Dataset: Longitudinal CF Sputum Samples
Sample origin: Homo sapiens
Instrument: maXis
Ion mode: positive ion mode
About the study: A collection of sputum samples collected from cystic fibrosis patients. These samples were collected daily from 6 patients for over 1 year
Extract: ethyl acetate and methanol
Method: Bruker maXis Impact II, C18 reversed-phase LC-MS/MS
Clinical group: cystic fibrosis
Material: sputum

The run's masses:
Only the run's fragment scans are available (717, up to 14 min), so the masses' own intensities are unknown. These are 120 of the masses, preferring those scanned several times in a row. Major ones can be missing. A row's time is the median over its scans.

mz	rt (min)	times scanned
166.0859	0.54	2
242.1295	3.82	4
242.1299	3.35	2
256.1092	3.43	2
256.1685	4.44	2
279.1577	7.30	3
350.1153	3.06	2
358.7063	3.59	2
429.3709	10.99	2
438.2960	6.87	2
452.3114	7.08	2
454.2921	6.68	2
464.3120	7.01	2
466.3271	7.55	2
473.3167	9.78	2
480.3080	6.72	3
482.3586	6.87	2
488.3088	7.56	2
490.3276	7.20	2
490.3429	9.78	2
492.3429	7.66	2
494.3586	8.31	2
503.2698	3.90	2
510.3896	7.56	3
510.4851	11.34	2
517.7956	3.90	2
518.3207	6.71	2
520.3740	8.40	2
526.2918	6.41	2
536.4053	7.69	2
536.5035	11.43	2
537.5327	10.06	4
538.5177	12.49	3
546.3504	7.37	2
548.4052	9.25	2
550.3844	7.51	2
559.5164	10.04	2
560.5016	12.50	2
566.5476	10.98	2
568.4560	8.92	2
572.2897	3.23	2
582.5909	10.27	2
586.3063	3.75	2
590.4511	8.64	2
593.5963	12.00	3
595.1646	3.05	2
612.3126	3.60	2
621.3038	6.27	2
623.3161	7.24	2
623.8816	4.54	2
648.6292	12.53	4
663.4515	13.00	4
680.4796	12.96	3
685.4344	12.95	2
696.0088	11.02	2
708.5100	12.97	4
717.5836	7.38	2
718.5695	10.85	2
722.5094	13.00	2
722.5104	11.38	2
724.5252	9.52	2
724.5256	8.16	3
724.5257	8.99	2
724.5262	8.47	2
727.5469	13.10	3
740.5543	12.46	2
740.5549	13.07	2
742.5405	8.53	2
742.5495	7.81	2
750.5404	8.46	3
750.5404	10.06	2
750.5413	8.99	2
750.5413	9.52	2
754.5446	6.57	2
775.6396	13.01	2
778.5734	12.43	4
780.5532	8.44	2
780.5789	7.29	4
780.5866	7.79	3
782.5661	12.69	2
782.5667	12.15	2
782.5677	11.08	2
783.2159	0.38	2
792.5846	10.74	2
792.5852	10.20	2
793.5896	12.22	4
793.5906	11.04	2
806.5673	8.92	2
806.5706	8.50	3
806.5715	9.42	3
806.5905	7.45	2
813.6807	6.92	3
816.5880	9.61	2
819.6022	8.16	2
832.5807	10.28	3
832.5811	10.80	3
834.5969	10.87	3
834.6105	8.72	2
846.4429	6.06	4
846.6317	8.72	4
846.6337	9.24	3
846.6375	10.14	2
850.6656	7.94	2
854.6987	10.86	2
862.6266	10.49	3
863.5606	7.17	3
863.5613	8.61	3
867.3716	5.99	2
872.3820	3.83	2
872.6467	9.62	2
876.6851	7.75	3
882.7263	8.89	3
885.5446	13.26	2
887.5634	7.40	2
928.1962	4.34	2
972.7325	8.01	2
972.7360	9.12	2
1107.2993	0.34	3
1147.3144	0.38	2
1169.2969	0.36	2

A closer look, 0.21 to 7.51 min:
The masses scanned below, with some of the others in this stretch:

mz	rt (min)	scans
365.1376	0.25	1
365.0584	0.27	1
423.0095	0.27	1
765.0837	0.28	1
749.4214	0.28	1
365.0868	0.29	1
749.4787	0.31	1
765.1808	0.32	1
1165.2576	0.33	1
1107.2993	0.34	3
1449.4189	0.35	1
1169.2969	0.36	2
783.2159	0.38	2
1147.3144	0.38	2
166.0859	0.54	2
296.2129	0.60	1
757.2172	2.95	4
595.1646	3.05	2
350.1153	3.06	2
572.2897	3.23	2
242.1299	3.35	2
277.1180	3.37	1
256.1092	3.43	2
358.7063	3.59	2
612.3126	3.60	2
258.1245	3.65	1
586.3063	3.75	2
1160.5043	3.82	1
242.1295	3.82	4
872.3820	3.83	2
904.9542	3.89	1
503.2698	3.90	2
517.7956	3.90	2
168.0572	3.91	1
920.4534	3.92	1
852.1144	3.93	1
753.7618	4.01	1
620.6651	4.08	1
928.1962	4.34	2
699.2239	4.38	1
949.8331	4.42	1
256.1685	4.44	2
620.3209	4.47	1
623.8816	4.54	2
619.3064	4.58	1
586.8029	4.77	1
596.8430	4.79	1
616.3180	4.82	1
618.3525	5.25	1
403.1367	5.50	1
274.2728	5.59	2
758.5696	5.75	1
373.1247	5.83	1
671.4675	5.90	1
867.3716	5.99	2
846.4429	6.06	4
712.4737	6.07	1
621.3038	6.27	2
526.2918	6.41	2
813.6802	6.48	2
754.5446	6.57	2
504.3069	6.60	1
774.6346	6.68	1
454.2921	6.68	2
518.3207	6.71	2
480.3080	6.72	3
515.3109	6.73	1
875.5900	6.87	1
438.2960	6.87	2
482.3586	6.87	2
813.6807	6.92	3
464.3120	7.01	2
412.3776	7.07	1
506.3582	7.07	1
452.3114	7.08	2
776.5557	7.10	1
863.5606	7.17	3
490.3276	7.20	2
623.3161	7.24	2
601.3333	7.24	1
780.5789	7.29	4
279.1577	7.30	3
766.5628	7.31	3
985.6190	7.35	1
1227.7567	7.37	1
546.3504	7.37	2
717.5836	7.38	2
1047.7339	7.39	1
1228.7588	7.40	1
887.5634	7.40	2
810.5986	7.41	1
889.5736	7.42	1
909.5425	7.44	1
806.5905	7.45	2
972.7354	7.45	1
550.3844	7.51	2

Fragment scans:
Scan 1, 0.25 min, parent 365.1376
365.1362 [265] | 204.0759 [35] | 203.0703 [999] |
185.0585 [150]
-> Ion formula probably C22H21O5+.
Candidates for C22H20O5 [M+H]+, with the chance of each: CC(=O)Oc1ccc(C=CC(=O)c2ccc3c(c2O)C=CC(C)(C)O3)cc1 22%; something else 78%
Fragment ions: 185.0585 C12H9O2+; 203.0703 C12H11O3+; 365.1362 C22H21O5+ (precursor)

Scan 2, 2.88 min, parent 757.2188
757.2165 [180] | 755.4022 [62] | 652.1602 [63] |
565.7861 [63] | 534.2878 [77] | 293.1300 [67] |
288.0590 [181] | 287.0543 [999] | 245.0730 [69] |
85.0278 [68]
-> The ion is C33H41O20+.
Fragment ions: 85.0278 C4H5O2+; 287.0543 C15H11O6+; 293.1300 C23H17+; 757.2165 C33H41O20+ (precursor)

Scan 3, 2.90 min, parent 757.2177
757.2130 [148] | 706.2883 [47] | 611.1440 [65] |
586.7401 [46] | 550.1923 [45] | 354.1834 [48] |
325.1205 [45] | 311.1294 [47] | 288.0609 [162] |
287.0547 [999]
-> The ion is C33H41O20+. Likely class: Flavonoids.
Fragment ions: 287.0547 C15H11O6+; 325.1205 C23H17O2+; 611.1440 C23H31O19+; 757.2130 C33H41O20+ (precursor)

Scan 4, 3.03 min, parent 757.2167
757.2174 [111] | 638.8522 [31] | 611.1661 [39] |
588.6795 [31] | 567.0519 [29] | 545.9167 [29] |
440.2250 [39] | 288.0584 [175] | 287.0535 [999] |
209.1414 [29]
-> The ion is C33H41O20+. Likely class: Flavonoids.
Fragment ions: 287.0535 C15H11O6+; 757.2174 C33H41O20+ (precursor)

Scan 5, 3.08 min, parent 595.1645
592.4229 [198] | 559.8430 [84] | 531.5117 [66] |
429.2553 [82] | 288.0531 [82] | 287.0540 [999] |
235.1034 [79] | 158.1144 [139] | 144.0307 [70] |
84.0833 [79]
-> The ion is C27H31O15+. Likely class: Flavonoids.
Fragment ions: 287.0540 C15H11O6+

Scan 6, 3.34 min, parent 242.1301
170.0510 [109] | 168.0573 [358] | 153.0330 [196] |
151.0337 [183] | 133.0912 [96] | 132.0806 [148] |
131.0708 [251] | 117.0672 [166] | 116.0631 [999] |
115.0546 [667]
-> By mass alone: 132.0806 C9H10N+, 115.0546 C9H7+.

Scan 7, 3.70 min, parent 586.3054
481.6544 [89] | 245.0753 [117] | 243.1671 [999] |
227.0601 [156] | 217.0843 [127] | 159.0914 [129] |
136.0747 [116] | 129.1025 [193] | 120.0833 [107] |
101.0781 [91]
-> By mass alone: 159.0914 C10H11N2+, 129.1025 C6H13N2O+.

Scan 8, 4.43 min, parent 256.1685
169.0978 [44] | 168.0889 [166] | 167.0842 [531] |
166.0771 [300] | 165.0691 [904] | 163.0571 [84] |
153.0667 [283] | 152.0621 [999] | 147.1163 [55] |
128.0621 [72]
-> The ion is C17H22NO+. Likely class: Benzene and substituted derivatives.
Fragment ions: 147.1163 C11H15+; 152.0621 C12H8+•; 166.0771 C13H10+•; 167.0842 C13H11+ (loss of C4H11NO)

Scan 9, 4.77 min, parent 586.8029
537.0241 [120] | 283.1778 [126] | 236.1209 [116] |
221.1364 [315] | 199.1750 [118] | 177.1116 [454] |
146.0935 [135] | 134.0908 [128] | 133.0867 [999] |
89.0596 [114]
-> By mass alone: 89.0596 C4H9O2+.

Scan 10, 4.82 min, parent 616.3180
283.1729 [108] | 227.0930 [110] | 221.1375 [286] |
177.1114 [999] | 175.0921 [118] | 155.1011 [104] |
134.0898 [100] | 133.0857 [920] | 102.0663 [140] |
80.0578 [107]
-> No annotation.

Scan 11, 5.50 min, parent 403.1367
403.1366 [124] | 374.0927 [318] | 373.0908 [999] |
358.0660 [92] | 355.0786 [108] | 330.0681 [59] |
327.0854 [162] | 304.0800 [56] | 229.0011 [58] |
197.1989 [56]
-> Tentatively Nobiletin, COc1ccc(-c2cc(=O)c3c(OC)c(OC)c(OC)c(OC)c3o2)cc1OC or a related isomer (C21H22O8, [M+H]+).
Candidates for C21H22O8 [M+H]+, with the chance of each: Nobiletin, COc1ccc(-c2cc(=O)c3c(OC)c(OC)c(OC)c(OC)c3o2)cc1OC 26%; Hexamethylquercetagetin, COc1ccc(-c2oc3cc(OC)c(OC)c(OC)c3c(=O)c2OC)cc1OC 5%; COc1ccc(OC)c(-c2cc(=O)c3c(OC)c(OC)c(OC)c(OC)c3o2)c1 4%; something else 65%
Fragment ions: 327.0854 C18H15O6+ (loss of C3H8O2); 355.0786 C19H15O7+; 373.0908 C19H17O8+ (loss of C2H6); 403.1366 C21H23O8+ (precursor)

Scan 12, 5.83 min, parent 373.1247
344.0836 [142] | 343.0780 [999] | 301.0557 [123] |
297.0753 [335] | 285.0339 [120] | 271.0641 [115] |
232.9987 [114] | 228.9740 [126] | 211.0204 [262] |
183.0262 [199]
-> Ion formula probably C20H21O7+. Some main peaks are unassigned, so the spectrum may be mixed.

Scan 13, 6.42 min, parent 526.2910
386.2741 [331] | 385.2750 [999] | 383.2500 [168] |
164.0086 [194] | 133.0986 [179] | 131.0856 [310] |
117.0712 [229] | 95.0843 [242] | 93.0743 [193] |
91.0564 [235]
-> The ion is C27H45NO7P+. Likely class: Glycerophospholipids. A better scan would help confirm this.
Fragment ions: 95.0843 C7H11+; 131.0856 C10H11+; 385.2750 C25H37O3+

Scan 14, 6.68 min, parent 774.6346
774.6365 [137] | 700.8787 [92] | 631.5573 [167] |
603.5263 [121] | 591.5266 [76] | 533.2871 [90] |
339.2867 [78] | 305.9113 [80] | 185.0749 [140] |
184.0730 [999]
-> C44H89NO7P+; most likely C44H88NO7P as [M+H]+. No structure assigned. Likely class: Glycerophospholipids.
Fragment ions: 339.2867 C21H39O3+; 774.6365 C44H89NO7P+ (precursor)

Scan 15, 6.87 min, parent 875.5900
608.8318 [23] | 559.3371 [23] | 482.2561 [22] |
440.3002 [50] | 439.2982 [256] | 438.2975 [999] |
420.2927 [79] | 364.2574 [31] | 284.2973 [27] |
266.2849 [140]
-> Ion formula probably C42H89N2O12P2+. This ion alone may not settle the call.
Fragment ions: 266.2849 C18H36N+

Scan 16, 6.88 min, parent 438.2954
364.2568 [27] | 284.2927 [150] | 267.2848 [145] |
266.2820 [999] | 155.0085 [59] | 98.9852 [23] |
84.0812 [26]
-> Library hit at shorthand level: LPE O-16:1 | C21H44NO6P | [M+H]+. (ether lysophosphatidylethanolamine).
Fragment ions: 84.0812 C5H10N+; 266.2820 C18H36N+; 284.2927 C18H38NO+

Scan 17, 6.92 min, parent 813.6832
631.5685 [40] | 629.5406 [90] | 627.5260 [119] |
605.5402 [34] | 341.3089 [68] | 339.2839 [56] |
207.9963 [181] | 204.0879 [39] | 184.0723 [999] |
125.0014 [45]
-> SM 42:2;O2, C47H93N2O6P, [M+H]+; sphingomyelin by its class-specific fragments.

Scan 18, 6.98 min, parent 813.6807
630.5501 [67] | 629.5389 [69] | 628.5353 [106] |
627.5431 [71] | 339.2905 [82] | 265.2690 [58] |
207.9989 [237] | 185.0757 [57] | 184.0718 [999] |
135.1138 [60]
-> [M+H]+ of SM 42:2;O2, C47H93N2O6P (rule-based lipid annotation).
Fragment ions: 207.9989 C5H7NO6P+; 627.5431 C38H76O4P+; 629.5389 C36H74N2O4P+

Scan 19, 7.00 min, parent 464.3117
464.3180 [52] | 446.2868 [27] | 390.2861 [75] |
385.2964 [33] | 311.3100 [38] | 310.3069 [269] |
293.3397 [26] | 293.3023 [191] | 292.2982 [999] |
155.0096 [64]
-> C23H47NO6P+; most likely C23H46NO6P as [M+H]+. No structure assigned. Likely class: Glycerophospholipids.
Candidates for C23H46NO6P [M+H]+, with the chance of each: CCCCCC=CCC=CCCCCCCCCNCCOP(=O)(O)OCC(O)CO (in silico) 14%; something else 86%
Fragment ions: 155.0096 C3H8O5P+; 292.2982 C20H38N+

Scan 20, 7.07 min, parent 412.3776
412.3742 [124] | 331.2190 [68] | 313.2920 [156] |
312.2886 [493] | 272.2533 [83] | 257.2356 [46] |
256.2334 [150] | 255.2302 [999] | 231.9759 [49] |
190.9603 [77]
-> The ion is C25H50NO3+. A better scan would help confirm this.
Fragment ions: 255.2302 C16H31O2+; 312.2886 C19H38NO2+; 412.3742 C25H50NO3+ (precursor)

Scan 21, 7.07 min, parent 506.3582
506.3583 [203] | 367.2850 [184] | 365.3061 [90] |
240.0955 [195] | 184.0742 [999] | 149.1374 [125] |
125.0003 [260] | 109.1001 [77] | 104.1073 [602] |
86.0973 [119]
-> The ion is C26H53NO6P+. Likely class: Glycerophospholipids.
Fragment ions: 104.1073 C5H14NO+; 109.1001 C8H13+; 125.0003 C2H6O4P+; 365.3061 C23H41O3+; 506.3583 C26H53NO6P+ (precursor)

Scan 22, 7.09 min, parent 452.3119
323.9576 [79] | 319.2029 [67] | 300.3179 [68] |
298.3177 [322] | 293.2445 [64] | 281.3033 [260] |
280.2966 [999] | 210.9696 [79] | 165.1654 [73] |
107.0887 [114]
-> Ion formula probably C22H47NO6P+. A better scan would help confirm this.

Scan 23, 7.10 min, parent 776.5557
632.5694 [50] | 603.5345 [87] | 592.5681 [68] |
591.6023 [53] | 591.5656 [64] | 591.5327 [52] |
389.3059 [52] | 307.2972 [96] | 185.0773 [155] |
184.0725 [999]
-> Ion formula probably C45H79NO7P+.
Fragment ions: 307.2972 C21H39O+; 389.3059 C25H41O3+; 591.5327 C38H71O4+; 603.5345 C39H71O4+

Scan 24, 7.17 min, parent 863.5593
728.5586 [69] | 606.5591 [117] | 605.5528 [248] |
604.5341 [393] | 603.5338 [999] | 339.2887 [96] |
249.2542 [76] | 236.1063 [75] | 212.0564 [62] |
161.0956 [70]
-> C45H84O13P+; most likely C45H83O13P as [M+H]+. No structure assigned. Likely class: Glycerophospholipids.
Fragment ions: 161.0956 C11H13O+; 339.2887 C21H39O3+; 603.5338 C39H71O4+

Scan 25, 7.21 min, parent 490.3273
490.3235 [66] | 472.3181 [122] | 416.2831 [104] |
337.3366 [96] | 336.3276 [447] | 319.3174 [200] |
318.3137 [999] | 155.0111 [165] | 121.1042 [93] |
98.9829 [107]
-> Tentatively the lipid LPE O-20:3 (C25H48NO6P, [M+H]+). A better scan would help confirm this.
Fragment ions: 318.3137 C22H40N+; 472.3181 C25H47NO5P+ (loss of H2O); 490.3235 C25H49NO6P+ (precursor)

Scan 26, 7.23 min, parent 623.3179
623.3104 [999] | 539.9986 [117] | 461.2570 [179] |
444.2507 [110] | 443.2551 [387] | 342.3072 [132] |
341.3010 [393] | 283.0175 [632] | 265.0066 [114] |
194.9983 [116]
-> Precursor loses C6H12O6 to 443.2551.

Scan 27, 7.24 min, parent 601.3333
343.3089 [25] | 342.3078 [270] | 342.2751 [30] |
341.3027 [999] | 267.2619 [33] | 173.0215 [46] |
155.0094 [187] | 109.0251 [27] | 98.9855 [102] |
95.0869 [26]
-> Tentatively the lipid LPI 18:0 (C27H53O12P, [M+H]+).
Fragment ions: 155.0094 C3H8O5P+; 173.0215 C3H10O6P+; 341.3027 C21H41O3+

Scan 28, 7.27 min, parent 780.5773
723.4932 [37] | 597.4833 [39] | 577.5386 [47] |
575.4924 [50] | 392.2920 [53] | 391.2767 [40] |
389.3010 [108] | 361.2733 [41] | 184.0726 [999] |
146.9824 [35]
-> Ion formula probably C45H81NO7P+.

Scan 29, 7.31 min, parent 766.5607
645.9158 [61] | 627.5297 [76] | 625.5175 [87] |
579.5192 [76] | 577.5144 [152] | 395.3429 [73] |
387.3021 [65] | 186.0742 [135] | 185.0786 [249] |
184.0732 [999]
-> Ion formula probably C40H81NO10P+. A better scan would help confirm this.
Fragment ions: 577.5144 C37H69O4+

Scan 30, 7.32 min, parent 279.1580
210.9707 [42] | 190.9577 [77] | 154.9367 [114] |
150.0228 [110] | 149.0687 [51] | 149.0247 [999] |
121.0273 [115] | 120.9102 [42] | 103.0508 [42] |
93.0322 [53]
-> C16H23O4+; most likely C16H22O4 as [M+H]+. No structure assigned.

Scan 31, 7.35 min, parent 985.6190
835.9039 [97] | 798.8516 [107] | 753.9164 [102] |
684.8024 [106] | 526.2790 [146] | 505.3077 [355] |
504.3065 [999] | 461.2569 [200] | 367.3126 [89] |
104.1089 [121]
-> Ion formula probably C56H89O14+. A better scan would help confirm this.
Fragment ions: 461.2569 C19H41O12+; 504.3065 C29H44O7+•

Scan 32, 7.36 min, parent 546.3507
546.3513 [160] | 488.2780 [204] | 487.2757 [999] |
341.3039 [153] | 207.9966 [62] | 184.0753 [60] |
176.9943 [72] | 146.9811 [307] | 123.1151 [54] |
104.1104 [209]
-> Level 3: C26H54NO7P | [M+Na]+ | LPC 18:0 or isomer. The spectrum gives chain length, not branching or attachment site. Compound class: lysophosphatidylcholine.
Fragment ions: 146.9811 C2H5NaO4P+; 341.3039 C21H41O3+; 487.2757 C23H45NaO7P+ (loss of C3H9N); 546.3513 C26H54NNaO7P+ (precursor)

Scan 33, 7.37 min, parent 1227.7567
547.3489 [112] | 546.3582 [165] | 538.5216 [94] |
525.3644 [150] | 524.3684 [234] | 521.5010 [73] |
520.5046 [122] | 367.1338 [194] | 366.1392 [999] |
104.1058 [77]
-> C60H111N2O23+; most likely C60H110N2O23 as [M+H]+. No structure assigned.
Candidates for C60H110N2O23 [M+H]+, with the chance of each: Gb4Cer d18:1/16:0, CCCCCCCCCCCCCC=CC(O)C(COC1OC(CO)C(OC2OC(CO)C(OC3OC(CO)C(O)C(OC4OC(CO)C(O)C(O)C4NC(C)=O)C3O)C(O)C2O)C(O)C1O)NC(=O)CCCCCCCCCCCCCCC 19%; GA1 d18:0/32:6, CCCCCCCCCC=CCCCCC(=O)NC(COC1OC(CO)C(OC2OC(CO)C(OC3OC(CO)C(O)C(OC4OC(CO)C(O)C(O)C4O)C3NC(C)=O)C(O)C2O)C(O)C1O)C(O)CCCCCCCCCCCCCCC 9%; GA1 d18:0/28:5, CCCCCCC=CCCCCCCCC(=O)NC(COC1OC(CO)C(OC2OC(CO)C(OC3OC(CO)C(O)C(OC4OC(CO)C(O)C(O)C4O)C3NC(C)=O)C(O)C2O)C(O)C1O)C(O)CCCCCCCCCCCCCCC 8%; GA1 d18:1/16:0, CCCCCCCCCCCCCC=CC(O)C(COC1OC(CO)C(OC2OC(CO)C(OC3OC(CO)C(O)C(OC4OC(CO)C(O)C(O)C4O)C3NC(C)=O)C(O)C2O)C(O)C1O)NC(=O)CCCCCCCCCCCCCCC 7%; GA1 d20:0/14:1, CCCCC=CCCCCCCCC(=O)NC(COC1OC(CO)C(OC2OC(CO)C(OC3OC(CO)C(O)C(OC4OC(CO)C(O)C(O)C4O)C3NC(C)=O)C(O)C2O)C(O)C1O)C(O)CCCCCCCCCCCCCCCCC 7%; something else 50%
Fragment ions: 104.1058 C5H14NO+; 366.1392 C14H24NO10+

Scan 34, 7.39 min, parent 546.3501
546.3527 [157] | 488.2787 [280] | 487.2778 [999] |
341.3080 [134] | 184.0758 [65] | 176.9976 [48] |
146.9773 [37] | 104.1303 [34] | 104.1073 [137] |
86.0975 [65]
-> Tentatively the lipid LPC 18:0 (C26H54NO7P, [M+Na]+).
Fragment ions: 104.1073 C5H14NO+; 341.3080 C24H39N+•; 487.2778 C23H45NaO7P+ (loss of C3H9N); 546.3527 C26H54NNaO7P+ (precursor)

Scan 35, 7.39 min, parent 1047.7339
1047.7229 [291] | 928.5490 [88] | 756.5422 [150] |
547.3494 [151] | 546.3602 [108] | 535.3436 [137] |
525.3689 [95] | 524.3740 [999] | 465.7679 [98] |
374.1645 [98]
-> Elutes with scan 32, and together they fit one molecule, C26H54NO7P, as [M+Na]+ there and [2M+H]+ here. The ion is then C52H109N2O14P2+.

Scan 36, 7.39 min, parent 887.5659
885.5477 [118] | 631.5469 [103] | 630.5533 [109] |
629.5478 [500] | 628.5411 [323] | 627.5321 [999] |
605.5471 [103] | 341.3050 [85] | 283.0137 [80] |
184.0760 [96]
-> Tentatively the lipid PI 38:4 (C47H83O13P, [M+H]+). A better scan would help confirm this.
Fragment ions: 283.0137 C15H8O4P+; 341.3050 C21H41O3+; 605.5471 C39H73O4+; 627.5321 C41H71O4+; 628.5411 C41H72O4+•; 629.5478 C41H73O4+

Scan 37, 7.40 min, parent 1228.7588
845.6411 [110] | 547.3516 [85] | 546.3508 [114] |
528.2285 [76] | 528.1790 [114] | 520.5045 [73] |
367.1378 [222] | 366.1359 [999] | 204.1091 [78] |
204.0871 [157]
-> C60H111N2O23+; most likely C60H110N2O23 as [M+H]+. No structure assigned. What was isolated is the M+1 isotope of that ion.

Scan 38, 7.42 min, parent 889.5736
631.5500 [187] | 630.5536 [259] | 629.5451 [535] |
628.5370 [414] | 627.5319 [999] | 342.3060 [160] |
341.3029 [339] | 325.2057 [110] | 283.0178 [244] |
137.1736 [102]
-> Probably PI 38:3, C47H85O13P, as [M+H]+.
Fragment ions: 341.3029 C21H41O3+; 627.5319 C41H71O4+; 629.5451 C41H73O4+; 630.5536 C41H74O4+•; 631.5500 C37H75O7+

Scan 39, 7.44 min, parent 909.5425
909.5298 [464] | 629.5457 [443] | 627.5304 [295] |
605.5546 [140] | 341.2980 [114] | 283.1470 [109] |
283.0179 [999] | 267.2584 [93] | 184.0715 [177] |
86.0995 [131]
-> Appears at about the same time as scan 36, and together they fit one molecule, C47H83O13P, as [M+H]+ there and [M+Na]+ here. That would make the ion C47H83NaO13P+.
Fragment ions: 283.0179 C6H13NaO9P+; 283.1470 C22H19+

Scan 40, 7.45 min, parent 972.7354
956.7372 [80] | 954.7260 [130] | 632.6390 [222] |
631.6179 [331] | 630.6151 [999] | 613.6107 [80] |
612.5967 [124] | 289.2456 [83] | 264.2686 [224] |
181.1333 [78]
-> Probably Hex2Cer 42:2;O2, C54H101NO13, as [M+H]+.
Fragment ions: 264.2686 C18H34N+; 613.6107 C39H81O4+; 630.6151 C42H80NO2+; 954.7260 C54H100NO12+ (loss of H2O)

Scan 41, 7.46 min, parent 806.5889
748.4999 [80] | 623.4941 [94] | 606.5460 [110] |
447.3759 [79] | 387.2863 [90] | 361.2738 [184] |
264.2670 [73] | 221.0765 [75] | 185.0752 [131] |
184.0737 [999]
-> Ion formula probably C43H85NO10P+.
Fragment ions: 264.2670 C18H34N+; 361.2738 C23H37O3+; 387.2863 C25H39O3+; 606.5460 C38H72NO4+

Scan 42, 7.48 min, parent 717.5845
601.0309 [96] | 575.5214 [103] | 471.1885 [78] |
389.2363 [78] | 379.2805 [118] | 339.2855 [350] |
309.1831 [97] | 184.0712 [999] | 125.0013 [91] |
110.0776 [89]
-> SM 35:1;O2, C40H81N2O6P, [M+H]+; sphingomyelin by its class-specific fragments. Only the total of carbons and double bonds is known.

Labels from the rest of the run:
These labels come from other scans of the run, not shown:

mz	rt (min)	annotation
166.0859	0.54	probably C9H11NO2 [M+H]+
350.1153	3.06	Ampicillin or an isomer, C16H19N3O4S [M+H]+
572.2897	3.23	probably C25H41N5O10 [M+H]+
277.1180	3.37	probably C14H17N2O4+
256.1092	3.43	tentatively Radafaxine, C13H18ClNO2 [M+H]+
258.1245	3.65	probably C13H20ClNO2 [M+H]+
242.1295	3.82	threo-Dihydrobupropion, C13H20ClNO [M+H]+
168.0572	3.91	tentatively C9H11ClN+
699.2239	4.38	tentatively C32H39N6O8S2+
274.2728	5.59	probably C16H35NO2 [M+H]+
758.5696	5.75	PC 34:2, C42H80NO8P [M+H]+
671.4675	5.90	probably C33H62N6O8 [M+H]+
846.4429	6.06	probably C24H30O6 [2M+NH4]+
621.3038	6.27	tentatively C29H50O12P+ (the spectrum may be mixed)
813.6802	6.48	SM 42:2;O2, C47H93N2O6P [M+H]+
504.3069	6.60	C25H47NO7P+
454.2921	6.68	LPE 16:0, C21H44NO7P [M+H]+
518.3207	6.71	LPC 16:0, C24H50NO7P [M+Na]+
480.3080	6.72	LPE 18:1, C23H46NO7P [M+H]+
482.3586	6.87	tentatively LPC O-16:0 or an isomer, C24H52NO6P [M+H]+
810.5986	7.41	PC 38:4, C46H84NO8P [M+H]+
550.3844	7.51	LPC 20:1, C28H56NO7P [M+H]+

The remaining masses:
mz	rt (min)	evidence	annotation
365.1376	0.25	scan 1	tentatively C22H21O5+
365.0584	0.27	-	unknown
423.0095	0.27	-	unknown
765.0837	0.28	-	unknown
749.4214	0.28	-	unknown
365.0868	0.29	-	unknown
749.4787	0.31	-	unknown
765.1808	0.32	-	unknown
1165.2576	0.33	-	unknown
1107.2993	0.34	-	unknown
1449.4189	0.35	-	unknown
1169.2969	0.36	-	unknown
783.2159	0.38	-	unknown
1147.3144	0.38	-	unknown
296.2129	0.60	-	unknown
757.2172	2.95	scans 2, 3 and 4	C33H41O20+
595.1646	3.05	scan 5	C27H31O15+
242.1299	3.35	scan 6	unknown
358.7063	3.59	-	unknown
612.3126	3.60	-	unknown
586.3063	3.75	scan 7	unknown
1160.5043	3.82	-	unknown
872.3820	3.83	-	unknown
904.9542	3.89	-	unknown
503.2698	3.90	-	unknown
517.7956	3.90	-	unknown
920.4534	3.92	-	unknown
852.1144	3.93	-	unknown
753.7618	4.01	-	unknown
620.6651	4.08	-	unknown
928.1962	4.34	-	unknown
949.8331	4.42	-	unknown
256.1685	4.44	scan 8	C17H22NO+
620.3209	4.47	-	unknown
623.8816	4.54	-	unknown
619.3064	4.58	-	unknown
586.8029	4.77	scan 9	unknown
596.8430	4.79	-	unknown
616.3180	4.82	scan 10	unknown
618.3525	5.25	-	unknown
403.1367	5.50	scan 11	tentatively Nobiletin or an isomer, C21H22O8 [M+H]+
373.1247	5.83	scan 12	tentatively C20H21O7+ (the spectrum may be mixed)
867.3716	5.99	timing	probably [2M+K]+ of the molecule that gives 846.4429 (C24H30O6)
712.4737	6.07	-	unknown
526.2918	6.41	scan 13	probably C27H45NO7P+
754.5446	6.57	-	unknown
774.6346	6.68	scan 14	probably C44H88NO7P [M+H]+
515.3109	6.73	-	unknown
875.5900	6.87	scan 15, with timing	probably [2M+H]+ of the molecule that gives 438.2960 (putatively LPE O-16:1)
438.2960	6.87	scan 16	putatively LPE O-16:1, C21H44NO6P [M+H]+
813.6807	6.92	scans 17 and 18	SM 42:2;O2, C47H93N2O6P [M+H]+
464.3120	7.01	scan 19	probably C23H46NO6P [M+H]+
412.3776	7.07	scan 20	probably C25H50NO3+
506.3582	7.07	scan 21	C26H53NO6P+
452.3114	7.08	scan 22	tentatively C22H47NO6P+
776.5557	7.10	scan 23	tentatively C45H79NO7P+
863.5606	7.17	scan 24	probably C45H83O13P [M+H]+
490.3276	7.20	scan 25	tentatively LPE O-20:3, C25H48NO6P [M+H]+
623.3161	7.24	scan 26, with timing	probably [M+Na]+ of the molecule that gives 601.3333 (tentatively LPI 18:0)
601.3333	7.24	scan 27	tentatively LPI 18:0, C27H53O12P [M+H]+
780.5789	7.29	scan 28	perhaps an isotope peak of C45H81NO7P+
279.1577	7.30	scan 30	probably C16H22O4 [M+H]+
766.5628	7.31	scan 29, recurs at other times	tentatively C40H81NO10P+ (perhaps background, or a peak's tail)
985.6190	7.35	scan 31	tentatively C56H89O14+
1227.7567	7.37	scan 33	probably C60H110N2O23 [M+H]+
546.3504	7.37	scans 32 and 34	tentatively LPC 18:0 or an isomer, C26H54NO7P [M+Na]+
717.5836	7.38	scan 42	SM 35:1;O2, C40H81N2O6P [M+H]+
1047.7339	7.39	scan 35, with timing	probably [2M+H]+ of the molecule that gives 546.3504 (tentatively LPC 18:0 or an isomer)
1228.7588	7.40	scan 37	perhaps an isotope peak of C60H111N2O23+
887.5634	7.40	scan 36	tentatively PI 38:4, C47H83O13P [M+H]+
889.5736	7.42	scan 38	likely PI 38:3, C47H85O13P [M+H]+
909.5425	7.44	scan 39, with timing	probably [M+Na]+ of the molecule that gives 887.5634 (tentatively PI 38:4)
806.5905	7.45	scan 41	tentatively C43H85NO10P+
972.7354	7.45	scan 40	likely Hex2Cer 42:2;O2, C54H101NO13 [M+H]+

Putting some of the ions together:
- At 6.06 min, 2 masses probably come from one molecule, C24H30O6: 846.4429 [2M+NH4]+ and 867.3716 [2M+K]+.
- At 6.87 min, 2 masses probably come from one molecule, putatively LPE O-16:1 (C21H44NO6P): 438.2960 [M+H]+ and 875.5900 [2M+H]+.
- At 7.24 min, 2 masses probably come from one molecule, tentatively LPI 18:0 (C27H53O12P): 601.3333 [M+H]+ and 623.3161 [M+Na]+.
- At 7.37 min, 2 masses probably come from one molecule, tentatively LPC 18:0 or an isomer (C26H54NO7P): 546.3504 [M+Na]+ and 1047.7339 [2M+H]+.
- At 7.40 min, 2 masses probably come from one molecule, tentatively PI 38:4 (C47H83O13P): 887.5634 [M+H]+ and 909.5425 [M+Na]+.